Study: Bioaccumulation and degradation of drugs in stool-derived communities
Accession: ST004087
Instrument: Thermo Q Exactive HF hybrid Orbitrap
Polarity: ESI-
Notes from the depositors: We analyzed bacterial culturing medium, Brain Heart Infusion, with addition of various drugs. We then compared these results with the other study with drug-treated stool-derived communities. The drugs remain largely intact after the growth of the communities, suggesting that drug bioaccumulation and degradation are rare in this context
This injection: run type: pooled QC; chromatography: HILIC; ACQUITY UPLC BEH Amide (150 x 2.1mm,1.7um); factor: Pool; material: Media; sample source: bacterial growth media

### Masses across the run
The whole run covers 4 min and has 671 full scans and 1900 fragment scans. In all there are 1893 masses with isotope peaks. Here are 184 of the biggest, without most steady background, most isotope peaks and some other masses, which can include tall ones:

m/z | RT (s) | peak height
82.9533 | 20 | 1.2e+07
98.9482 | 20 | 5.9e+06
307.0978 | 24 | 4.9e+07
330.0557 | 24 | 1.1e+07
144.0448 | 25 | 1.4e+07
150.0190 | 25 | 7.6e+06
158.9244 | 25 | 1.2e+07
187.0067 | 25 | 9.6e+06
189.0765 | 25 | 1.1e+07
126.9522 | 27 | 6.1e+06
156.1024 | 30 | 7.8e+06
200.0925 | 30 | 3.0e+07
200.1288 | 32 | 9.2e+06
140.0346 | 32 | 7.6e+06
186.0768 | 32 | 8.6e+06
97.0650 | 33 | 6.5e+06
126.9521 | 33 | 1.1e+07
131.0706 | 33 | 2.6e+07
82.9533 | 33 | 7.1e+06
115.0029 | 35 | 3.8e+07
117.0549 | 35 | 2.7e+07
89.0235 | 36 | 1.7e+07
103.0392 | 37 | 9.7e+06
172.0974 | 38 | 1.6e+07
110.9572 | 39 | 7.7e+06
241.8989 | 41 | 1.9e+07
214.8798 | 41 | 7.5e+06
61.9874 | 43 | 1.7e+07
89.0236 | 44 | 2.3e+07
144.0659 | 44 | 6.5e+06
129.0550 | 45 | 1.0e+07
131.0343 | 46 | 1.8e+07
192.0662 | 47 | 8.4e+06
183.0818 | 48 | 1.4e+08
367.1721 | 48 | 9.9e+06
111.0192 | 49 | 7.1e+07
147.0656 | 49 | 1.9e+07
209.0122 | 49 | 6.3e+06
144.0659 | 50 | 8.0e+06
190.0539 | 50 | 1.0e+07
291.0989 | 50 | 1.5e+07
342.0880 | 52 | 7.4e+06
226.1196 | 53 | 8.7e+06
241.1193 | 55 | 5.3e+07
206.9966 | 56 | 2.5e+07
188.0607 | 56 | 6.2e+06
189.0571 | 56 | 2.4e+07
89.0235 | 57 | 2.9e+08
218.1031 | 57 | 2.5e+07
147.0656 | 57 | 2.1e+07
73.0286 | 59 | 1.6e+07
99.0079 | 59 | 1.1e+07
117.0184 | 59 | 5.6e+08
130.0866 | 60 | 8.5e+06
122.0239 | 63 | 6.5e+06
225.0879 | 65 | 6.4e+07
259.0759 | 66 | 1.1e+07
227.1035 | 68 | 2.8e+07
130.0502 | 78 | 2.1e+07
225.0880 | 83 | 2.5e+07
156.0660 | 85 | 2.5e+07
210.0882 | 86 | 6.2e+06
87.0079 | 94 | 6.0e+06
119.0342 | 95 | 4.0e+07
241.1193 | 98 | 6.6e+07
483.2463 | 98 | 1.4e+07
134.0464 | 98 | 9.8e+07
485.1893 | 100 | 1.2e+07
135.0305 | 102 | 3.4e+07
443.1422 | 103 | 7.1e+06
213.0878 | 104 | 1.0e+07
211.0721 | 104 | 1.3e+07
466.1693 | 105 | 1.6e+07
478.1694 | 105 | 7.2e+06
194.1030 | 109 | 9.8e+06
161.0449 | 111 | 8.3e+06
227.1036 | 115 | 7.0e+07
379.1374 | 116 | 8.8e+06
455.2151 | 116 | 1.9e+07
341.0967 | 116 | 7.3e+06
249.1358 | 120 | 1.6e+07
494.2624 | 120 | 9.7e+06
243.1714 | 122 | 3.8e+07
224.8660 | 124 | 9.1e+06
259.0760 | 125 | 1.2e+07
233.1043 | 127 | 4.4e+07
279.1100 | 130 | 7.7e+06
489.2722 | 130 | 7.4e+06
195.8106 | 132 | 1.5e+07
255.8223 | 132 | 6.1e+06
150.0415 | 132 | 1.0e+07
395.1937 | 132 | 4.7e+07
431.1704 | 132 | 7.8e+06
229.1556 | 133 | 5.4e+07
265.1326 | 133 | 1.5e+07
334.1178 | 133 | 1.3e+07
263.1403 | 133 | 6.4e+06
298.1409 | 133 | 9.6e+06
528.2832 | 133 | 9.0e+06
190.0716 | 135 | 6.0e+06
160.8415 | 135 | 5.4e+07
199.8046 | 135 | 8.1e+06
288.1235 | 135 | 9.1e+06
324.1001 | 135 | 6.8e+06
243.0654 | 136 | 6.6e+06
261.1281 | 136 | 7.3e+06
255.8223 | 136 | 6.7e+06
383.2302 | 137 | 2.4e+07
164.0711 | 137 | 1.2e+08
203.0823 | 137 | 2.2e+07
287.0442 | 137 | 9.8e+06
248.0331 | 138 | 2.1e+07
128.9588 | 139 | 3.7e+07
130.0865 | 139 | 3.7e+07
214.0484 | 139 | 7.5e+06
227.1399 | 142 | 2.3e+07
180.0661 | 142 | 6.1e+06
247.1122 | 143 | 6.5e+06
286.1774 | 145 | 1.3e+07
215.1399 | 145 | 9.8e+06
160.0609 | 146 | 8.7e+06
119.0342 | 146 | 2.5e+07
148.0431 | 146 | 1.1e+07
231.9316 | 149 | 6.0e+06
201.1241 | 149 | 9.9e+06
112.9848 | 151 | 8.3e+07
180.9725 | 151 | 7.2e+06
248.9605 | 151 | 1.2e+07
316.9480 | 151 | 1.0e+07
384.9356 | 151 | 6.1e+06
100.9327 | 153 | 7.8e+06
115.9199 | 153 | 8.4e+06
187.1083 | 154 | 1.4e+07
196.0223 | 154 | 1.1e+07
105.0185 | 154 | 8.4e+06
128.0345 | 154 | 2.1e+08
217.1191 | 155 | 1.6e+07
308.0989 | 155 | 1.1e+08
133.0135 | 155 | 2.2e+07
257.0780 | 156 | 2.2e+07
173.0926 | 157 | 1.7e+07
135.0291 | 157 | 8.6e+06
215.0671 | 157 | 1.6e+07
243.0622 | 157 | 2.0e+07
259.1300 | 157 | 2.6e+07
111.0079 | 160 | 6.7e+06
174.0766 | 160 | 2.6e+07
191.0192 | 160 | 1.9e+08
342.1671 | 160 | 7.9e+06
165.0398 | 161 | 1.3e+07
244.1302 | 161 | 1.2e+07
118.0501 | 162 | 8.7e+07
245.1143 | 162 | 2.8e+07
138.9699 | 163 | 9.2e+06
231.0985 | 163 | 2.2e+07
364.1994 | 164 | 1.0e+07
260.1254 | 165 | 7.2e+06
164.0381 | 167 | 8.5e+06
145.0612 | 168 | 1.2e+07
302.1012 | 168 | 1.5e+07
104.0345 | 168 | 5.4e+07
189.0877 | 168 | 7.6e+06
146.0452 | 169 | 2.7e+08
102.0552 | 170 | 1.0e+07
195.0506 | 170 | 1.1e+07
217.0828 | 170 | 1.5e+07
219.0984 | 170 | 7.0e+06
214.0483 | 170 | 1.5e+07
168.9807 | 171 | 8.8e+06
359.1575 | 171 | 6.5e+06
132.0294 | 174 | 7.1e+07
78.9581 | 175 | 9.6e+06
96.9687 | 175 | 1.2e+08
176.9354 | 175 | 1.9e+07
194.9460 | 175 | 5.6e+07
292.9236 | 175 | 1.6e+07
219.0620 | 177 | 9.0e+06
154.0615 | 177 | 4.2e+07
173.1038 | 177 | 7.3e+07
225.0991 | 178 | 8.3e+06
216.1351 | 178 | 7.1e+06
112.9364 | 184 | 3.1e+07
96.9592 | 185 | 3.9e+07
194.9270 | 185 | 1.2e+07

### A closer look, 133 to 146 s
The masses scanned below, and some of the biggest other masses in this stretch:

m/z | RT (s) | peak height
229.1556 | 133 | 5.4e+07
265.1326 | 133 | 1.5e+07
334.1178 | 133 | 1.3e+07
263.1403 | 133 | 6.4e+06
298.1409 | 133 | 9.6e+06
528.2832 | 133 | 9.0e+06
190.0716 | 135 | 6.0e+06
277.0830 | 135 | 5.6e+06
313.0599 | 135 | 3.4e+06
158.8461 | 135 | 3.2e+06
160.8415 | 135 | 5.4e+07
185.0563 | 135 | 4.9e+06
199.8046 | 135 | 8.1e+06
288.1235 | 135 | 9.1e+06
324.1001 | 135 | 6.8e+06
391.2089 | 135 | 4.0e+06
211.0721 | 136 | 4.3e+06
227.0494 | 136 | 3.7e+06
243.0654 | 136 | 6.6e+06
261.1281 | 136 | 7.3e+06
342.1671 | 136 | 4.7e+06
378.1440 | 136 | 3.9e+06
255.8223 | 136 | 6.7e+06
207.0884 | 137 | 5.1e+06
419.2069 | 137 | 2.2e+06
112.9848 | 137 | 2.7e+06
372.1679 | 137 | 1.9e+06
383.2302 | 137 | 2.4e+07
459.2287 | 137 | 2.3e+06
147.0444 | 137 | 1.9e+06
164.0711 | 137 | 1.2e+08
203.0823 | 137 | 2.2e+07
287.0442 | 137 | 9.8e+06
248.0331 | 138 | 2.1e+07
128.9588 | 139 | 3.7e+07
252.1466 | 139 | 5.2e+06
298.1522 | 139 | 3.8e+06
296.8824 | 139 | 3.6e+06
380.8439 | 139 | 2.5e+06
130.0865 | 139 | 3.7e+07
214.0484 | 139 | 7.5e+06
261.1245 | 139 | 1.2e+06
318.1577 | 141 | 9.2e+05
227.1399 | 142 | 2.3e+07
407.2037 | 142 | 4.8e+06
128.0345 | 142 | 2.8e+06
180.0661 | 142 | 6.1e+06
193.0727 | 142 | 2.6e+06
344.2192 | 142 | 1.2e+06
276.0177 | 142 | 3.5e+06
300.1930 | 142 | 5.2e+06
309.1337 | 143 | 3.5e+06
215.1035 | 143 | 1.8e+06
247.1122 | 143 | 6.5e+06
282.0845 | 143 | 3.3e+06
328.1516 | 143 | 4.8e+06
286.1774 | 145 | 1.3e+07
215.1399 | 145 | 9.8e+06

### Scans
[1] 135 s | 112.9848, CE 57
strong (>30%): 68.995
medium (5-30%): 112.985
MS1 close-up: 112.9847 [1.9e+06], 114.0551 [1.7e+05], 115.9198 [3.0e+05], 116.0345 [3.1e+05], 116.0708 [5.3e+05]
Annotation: [M-H]- of C2HF3O2, probably Trifluoroacetic acid, O=C(O)C(F)(F)F. Likely class: Carboxylic acids and derivatives. A better scan would help confirm this.
Candidates for C2HF3O2 [M-H]-, with the chance of each: 0.77 Trifluoroacetic acid, O=C(O)C(F)(F)F; 0.23 other

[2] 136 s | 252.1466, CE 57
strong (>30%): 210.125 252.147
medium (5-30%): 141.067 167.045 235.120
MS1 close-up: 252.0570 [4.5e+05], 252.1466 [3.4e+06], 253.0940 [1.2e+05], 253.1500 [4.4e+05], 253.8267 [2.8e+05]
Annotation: Tentatively Verpacamide A, NC(N)=NCCCC1NC(=O)C2CCCN2C1=O or a related isomer (C11H19N5O2, [M-H]-).

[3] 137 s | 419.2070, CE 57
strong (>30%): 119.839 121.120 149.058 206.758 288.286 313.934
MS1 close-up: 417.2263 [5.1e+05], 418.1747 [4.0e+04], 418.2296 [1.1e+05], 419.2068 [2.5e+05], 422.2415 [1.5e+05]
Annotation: Ion formula C18H32ClN4O5-; adduct and structure open. This ion alone may not settle the call. Some main peaks are unassigned, so the spectrum may be mixed.

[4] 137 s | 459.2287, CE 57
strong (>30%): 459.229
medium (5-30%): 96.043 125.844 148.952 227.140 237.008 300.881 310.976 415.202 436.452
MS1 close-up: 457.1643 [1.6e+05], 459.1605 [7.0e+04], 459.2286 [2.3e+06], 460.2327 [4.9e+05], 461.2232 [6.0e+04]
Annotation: Ion formula C20H35N4O6S-; adduct and structure open. A better scan would help confirm this.

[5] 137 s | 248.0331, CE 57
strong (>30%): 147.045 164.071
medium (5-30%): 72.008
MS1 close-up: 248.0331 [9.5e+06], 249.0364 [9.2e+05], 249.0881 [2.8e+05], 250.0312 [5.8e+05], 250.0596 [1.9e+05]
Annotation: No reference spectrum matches. Formula candidates: C9H11ClNO5- 0.20.

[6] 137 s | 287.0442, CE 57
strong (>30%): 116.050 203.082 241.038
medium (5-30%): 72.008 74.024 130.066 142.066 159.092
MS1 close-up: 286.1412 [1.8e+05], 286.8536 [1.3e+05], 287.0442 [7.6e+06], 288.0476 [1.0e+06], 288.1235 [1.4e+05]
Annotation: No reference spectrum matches. Formula candidates: C11H12ClN2O5- 0.37. Losses from the precursor: CH2O2 to 241.038.

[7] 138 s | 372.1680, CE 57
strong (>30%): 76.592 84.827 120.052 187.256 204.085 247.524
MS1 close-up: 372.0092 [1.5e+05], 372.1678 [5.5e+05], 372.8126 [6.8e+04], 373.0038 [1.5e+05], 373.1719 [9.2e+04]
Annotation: Best ion formula, uncertain: C15H28ClN3NaO4-. This ion alone may not settle the call. Some main peaks are unassigned, so the spectrum may be mixed.

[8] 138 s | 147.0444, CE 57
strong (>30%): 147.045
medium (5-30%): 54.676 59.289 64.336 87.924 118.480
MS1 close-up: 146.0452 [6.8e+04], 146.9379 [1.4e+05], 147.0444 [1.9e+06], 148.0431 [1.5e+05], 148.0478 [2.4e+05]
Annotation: Ion formula C9H7O2-; adduct and structure open. May be an in-source fragment. Some main peaks are unassigned, so the spectrum may be mixed.

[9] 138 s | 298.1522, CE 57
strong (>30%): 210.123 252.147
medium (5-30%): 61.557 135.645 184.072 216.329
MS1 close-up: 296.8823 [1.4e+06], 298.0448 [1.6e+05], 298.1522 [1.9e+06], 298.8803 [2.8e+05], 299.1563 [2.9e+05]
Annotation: Comes out with scan 2, and together they fit one molecule, C11H19N5O2, as [M-H]- there and [M+HCOO]- here. The ion is then C12H20N5O4-.

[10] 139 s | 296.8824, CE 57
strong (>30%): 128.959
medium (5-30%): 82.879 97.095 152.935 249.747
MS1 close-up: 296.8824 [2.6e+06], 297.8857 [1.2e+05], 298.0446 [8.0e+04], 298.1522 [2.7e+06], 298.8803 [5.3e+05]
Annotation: Likely inorganic or metal-containing ion.

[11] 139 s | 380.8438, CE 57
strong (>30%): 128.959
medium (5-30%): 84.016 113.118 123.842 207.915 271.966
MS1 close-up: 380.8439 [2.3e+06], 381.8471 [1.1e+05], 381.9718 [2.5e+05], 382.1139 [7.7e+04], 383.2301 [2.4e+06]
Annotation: Likely inorganic or metal-containing ion.

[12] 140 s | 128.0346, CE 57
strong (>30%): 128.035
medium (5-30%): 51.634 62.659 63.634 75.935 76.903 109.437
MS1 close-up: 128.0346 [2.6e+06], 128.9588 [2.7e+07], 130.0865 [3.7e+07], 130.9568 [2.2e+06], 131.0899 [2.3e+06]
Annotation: Best ion formula, uncertain: C5H6NO3-. May be an in-source fragment.

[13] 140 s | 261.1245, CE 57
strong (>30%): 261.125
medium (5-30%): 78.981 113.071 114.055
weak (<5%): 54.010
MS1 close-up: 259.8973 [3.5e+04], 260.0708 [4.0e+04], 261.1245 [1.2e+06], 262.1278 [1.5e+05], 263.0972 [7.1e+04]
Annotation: Fragment formulas: 114.055 C5H8NO2-, 113.071 C5H9N2O-. Best ion formula, uncertain: C14H17N2O3-.

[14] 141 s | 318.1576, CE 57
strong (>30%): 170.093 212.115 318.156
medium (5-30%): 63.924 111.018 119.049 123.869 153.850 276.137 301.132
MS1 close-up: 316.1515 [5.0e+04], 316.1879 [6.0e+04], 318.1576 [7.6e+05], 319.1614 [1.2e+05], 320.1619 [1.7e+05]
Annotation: Fragment formulas: 170.093 C7H12N3O2-, 119.049 C8H7O-, 111.018 C4H3N2O2-. [M-H]- of C15H21N5O3; probably N=C(N)NCCCC1NC(=O)C(Cc2ccc(O)cc2)NC1=O or a near isomer.

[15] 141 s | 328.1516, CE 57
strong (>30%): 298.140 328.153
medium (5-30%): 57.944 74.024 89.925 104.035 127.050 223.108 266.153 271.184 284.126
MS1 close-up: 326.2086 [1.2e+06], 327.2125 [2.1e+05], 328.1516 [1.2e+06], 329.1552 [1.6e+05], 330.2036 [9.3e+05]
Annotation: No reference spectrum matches. Formula candidates: C14H22N3O6- 0.56; C12H27NO7P- 0.38. The first would be C14H23N3O6 as [M-H]-. If C14H22N3O6-: assigned product ions: 298.140 C13H20N3O5-, 223.108 C11H15N2O3-, 127.050 C5H7N2O2-, 104.035 C3H6NO3-, 74.024 C2H4NO2-. Losses from the precursor: CH2O to 298.140.

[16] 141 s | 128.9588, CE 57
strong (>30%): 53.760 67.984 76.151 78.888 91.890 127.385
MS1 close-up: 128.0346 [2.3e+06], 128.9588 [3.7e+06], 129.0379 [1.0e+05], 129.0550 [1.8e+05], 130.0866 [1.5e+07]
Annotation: Best ion formula, uncertain: C3HN2S2-. Some main peaks are unassigned, so the spectrum may be mixed.

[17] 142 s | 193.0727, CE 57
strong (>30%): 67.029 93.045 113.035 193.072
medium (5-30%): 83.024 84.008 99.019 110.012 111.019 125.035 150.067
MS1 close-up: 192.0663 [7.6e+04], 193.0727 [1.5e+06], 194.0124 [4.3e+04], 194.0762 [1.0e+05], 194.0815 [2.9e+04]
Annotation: Tentatively Cyclo(-Gly-His), O=C1CNC(=O)C(Cc2cnc[nH]2)N1 or a related isomer (C8H10N4O2, [M-H]-).

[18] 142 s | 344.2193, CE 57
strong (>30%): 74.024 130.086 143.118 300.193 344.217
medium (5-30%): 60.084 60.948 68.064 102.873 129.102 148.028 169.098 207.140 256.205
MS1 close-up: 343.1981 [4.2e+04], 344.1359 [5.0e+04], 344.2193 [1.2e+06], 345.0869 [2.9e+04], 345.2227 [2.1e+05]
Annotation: Assigned ions: 169.098 C8H13N2O2-, 143.118 C7H15N2O-, 130.086 C6H12NO2-, 129.102 C6H13N2O-, 74.024 C2H4NO2-. Ion C16H30N3O5-, likely [M-H]- of C16H31N3O5; structure open.

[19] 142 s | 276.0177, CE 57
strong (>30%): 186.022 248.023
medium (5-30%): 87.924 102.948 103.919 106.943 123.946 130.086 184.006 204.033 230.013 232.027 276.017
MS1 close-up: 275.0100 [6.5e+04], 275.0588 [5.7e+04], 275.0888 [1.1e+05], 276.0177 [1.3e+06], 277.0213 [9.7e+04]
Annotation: Best ion formula, uncertain: C9H10NO7S-.

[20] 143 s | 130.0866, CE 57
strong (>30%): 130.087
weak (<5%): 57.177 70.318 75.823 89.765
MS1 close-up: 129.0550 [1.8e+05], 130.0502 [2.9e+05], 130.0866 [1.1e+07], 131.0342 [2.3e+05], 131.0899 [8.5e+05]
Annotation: Best ion formula, uncertain: C6H12NO2-. A better scan would help confirm this.

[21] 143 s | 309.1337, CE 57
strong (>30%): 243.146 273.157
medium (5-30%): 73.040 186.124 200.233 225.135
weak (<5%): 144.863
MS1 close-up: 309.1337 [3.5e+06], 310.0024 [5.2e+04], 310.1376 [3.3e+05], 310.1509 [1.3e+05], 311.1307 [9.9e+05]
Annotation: Ion C11H22ClN4O4-, likely [M+Cl]- of C11H22N4O4; structure open.
Candidates for C11H22N4O4 [M+Cl]-, with the chance of each: 0.15 CC(C)CC(NC(=O)C(N)CO)C(=O)NCC(N)=O; 0.06 CCC(C)C(NC(=O)C(N)CO)C(=O)NCC(N)=O (in silico); 0.79 other

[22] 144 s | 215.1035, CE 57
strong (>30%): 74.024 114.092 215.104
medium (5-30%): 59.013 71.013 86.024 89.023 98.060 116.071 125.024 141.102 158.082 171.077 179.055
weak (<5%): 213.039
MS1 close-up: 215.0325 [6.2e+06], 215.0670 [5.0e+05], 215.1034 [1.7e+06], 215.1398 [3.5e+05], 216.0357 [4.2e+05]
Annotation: Assigned ions: 171.077 C7H11N2O3-, 114.092 C6H12NO-, 89.023 C3H5O3-, 74.024 C2H4NO2-. Ion C9H15N2O4-, likely [M-H]- of C9H16N2O4; structure open. Likely class: Carboxylic acids and derivatives. The spectrum may be mixed.

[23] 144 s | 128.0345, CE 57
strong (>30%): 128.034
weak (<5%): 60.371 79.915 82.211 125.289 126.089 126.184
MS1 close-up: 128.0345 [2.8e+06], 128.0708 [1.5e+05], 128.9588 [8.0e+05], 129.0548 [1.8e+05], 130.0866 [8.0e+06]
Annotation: Best ion formula, uncertain: C5H6NO3-. A better scan would help confirm this.

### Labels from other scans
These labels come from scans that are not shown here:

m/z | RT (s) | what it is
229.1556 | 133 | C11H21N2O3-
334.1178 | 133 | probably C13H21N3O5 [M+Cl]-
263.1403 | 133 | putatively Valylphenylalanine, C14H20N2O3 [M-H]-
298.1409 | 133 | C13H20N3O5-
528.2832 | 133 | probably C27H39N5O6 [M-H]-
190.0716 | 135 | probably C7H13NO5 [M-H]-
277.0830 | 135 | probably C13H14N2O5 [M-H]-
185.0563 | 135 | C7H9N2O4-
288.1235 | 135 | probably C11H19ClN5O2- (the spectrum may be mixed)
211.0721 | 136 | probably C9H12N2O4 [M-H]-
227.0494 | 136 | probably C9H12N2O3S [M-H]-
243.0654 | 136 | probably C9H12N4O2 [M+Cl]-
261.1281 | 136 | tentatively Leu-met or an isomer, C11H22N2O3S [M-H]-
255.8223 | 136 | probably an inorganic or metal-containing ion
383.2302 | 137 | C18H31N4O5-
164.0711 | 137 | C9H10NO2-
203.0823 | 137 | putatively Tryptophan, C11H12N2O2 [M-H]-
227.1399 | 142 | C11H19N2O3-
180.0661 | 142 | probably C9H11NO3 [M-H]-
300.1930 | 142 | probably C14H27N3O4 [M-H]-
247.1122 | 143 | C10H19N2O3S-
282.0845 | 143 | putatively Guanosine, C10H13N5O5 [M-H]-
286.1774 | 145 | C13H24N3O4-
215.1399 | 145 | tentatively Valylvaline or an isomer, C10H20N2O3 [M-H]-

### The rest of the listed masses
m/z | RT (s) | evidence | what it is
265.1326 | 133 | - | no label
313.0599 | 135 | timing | probably [M+Cl]- of the molecule that gives 277.0830 (C13H14N2O5)
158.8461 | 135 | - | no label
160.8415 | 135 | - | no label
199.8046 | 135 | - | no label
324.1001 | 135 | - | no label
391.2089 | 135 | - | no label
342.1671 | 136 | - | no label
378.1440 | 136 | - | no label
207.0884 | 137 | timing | probably [M-H]- of the molecule that gives 243.0654 (C9H12N4O2)
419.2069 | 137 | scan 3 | probably C18H32ClN4O5- (the spectrum may be mixed)
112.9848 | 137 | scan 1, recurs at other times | likely Trifluoroacetic acid, C2HF3O2 [M-H]-, usually a lab contaminant (perhaps background, or a peak's tail)
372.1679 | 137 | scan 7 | tentatively C15H28ClN3NaO4- (the spectrum may be mixed)
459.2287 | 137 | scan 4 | probably C20H35N4O6S-
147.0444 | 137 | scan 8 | probably C9H7O2- (the spectrum may be mixed)
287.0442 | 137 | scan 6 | no label
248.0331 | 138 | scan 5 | no label
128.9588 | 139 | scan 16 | tentatively C3HN2S2- (the spectrum may be mixed)
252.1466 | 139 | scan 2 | tentatively Verpacamide A or an isomer, C11H19N5O2 [M-H]-
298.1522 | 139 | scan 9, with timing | probably [M+HCOO]- of the molecule that gives 252.1466 (tentatively Verpacamide A or an isomer)
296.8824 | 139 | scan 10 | probably an inorganic or metal-containing ion
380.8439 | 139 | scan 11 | probably an inorganic or metal-containing ion
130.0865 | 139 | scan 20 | tentatively C6H12NO2-
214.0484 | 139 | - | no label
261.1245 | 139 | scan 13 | tentatively C14H17N2O3-
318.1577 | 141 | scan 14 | likely N=C(N)NCCCC1NC(=O)C(Cc2ccc(O)cc2)NC1=O or an isomer, C15H21N5O3 [M-H]-
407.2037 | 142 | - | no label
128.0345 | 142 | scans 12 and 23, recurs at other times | tentatively C5H6NO3- (perhaps background, or a peak's tail)
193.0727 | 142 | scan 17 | tentatively Cyclo(-Gly-His) or an isomer, C8H10N4O2 [M-H]-
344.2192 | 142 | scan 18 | probably C16H31N3O5 [M-H]-
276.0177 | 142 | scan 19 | tentatively C9H10NO7S-
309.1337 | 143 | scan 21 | probably C11H22N4O4 [M+Cl]-
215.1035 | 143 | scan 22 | probably C9H16N2O4 [M-H]- (the spectrum may be mixed)
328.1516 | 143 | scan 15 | no label

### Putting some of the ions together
- At 135 s, 2 masses probably come from one molecule, C13H14N2O5: 277.0830 [M-H]- and 313.0599 [M+Cl]-.
- At 136 s, 2 masses probably come from one molecule, C9H12N4O2: 243.0654 [M+Cl]- and 207.0884 [M-H]-.
- At 139 s, 2 masses probably come from one molecule, tentatively Verpacamide A or an isomer (C11H19N5O2): 252.1466 [M-H]- and 298.1522 [M+HCOO]-.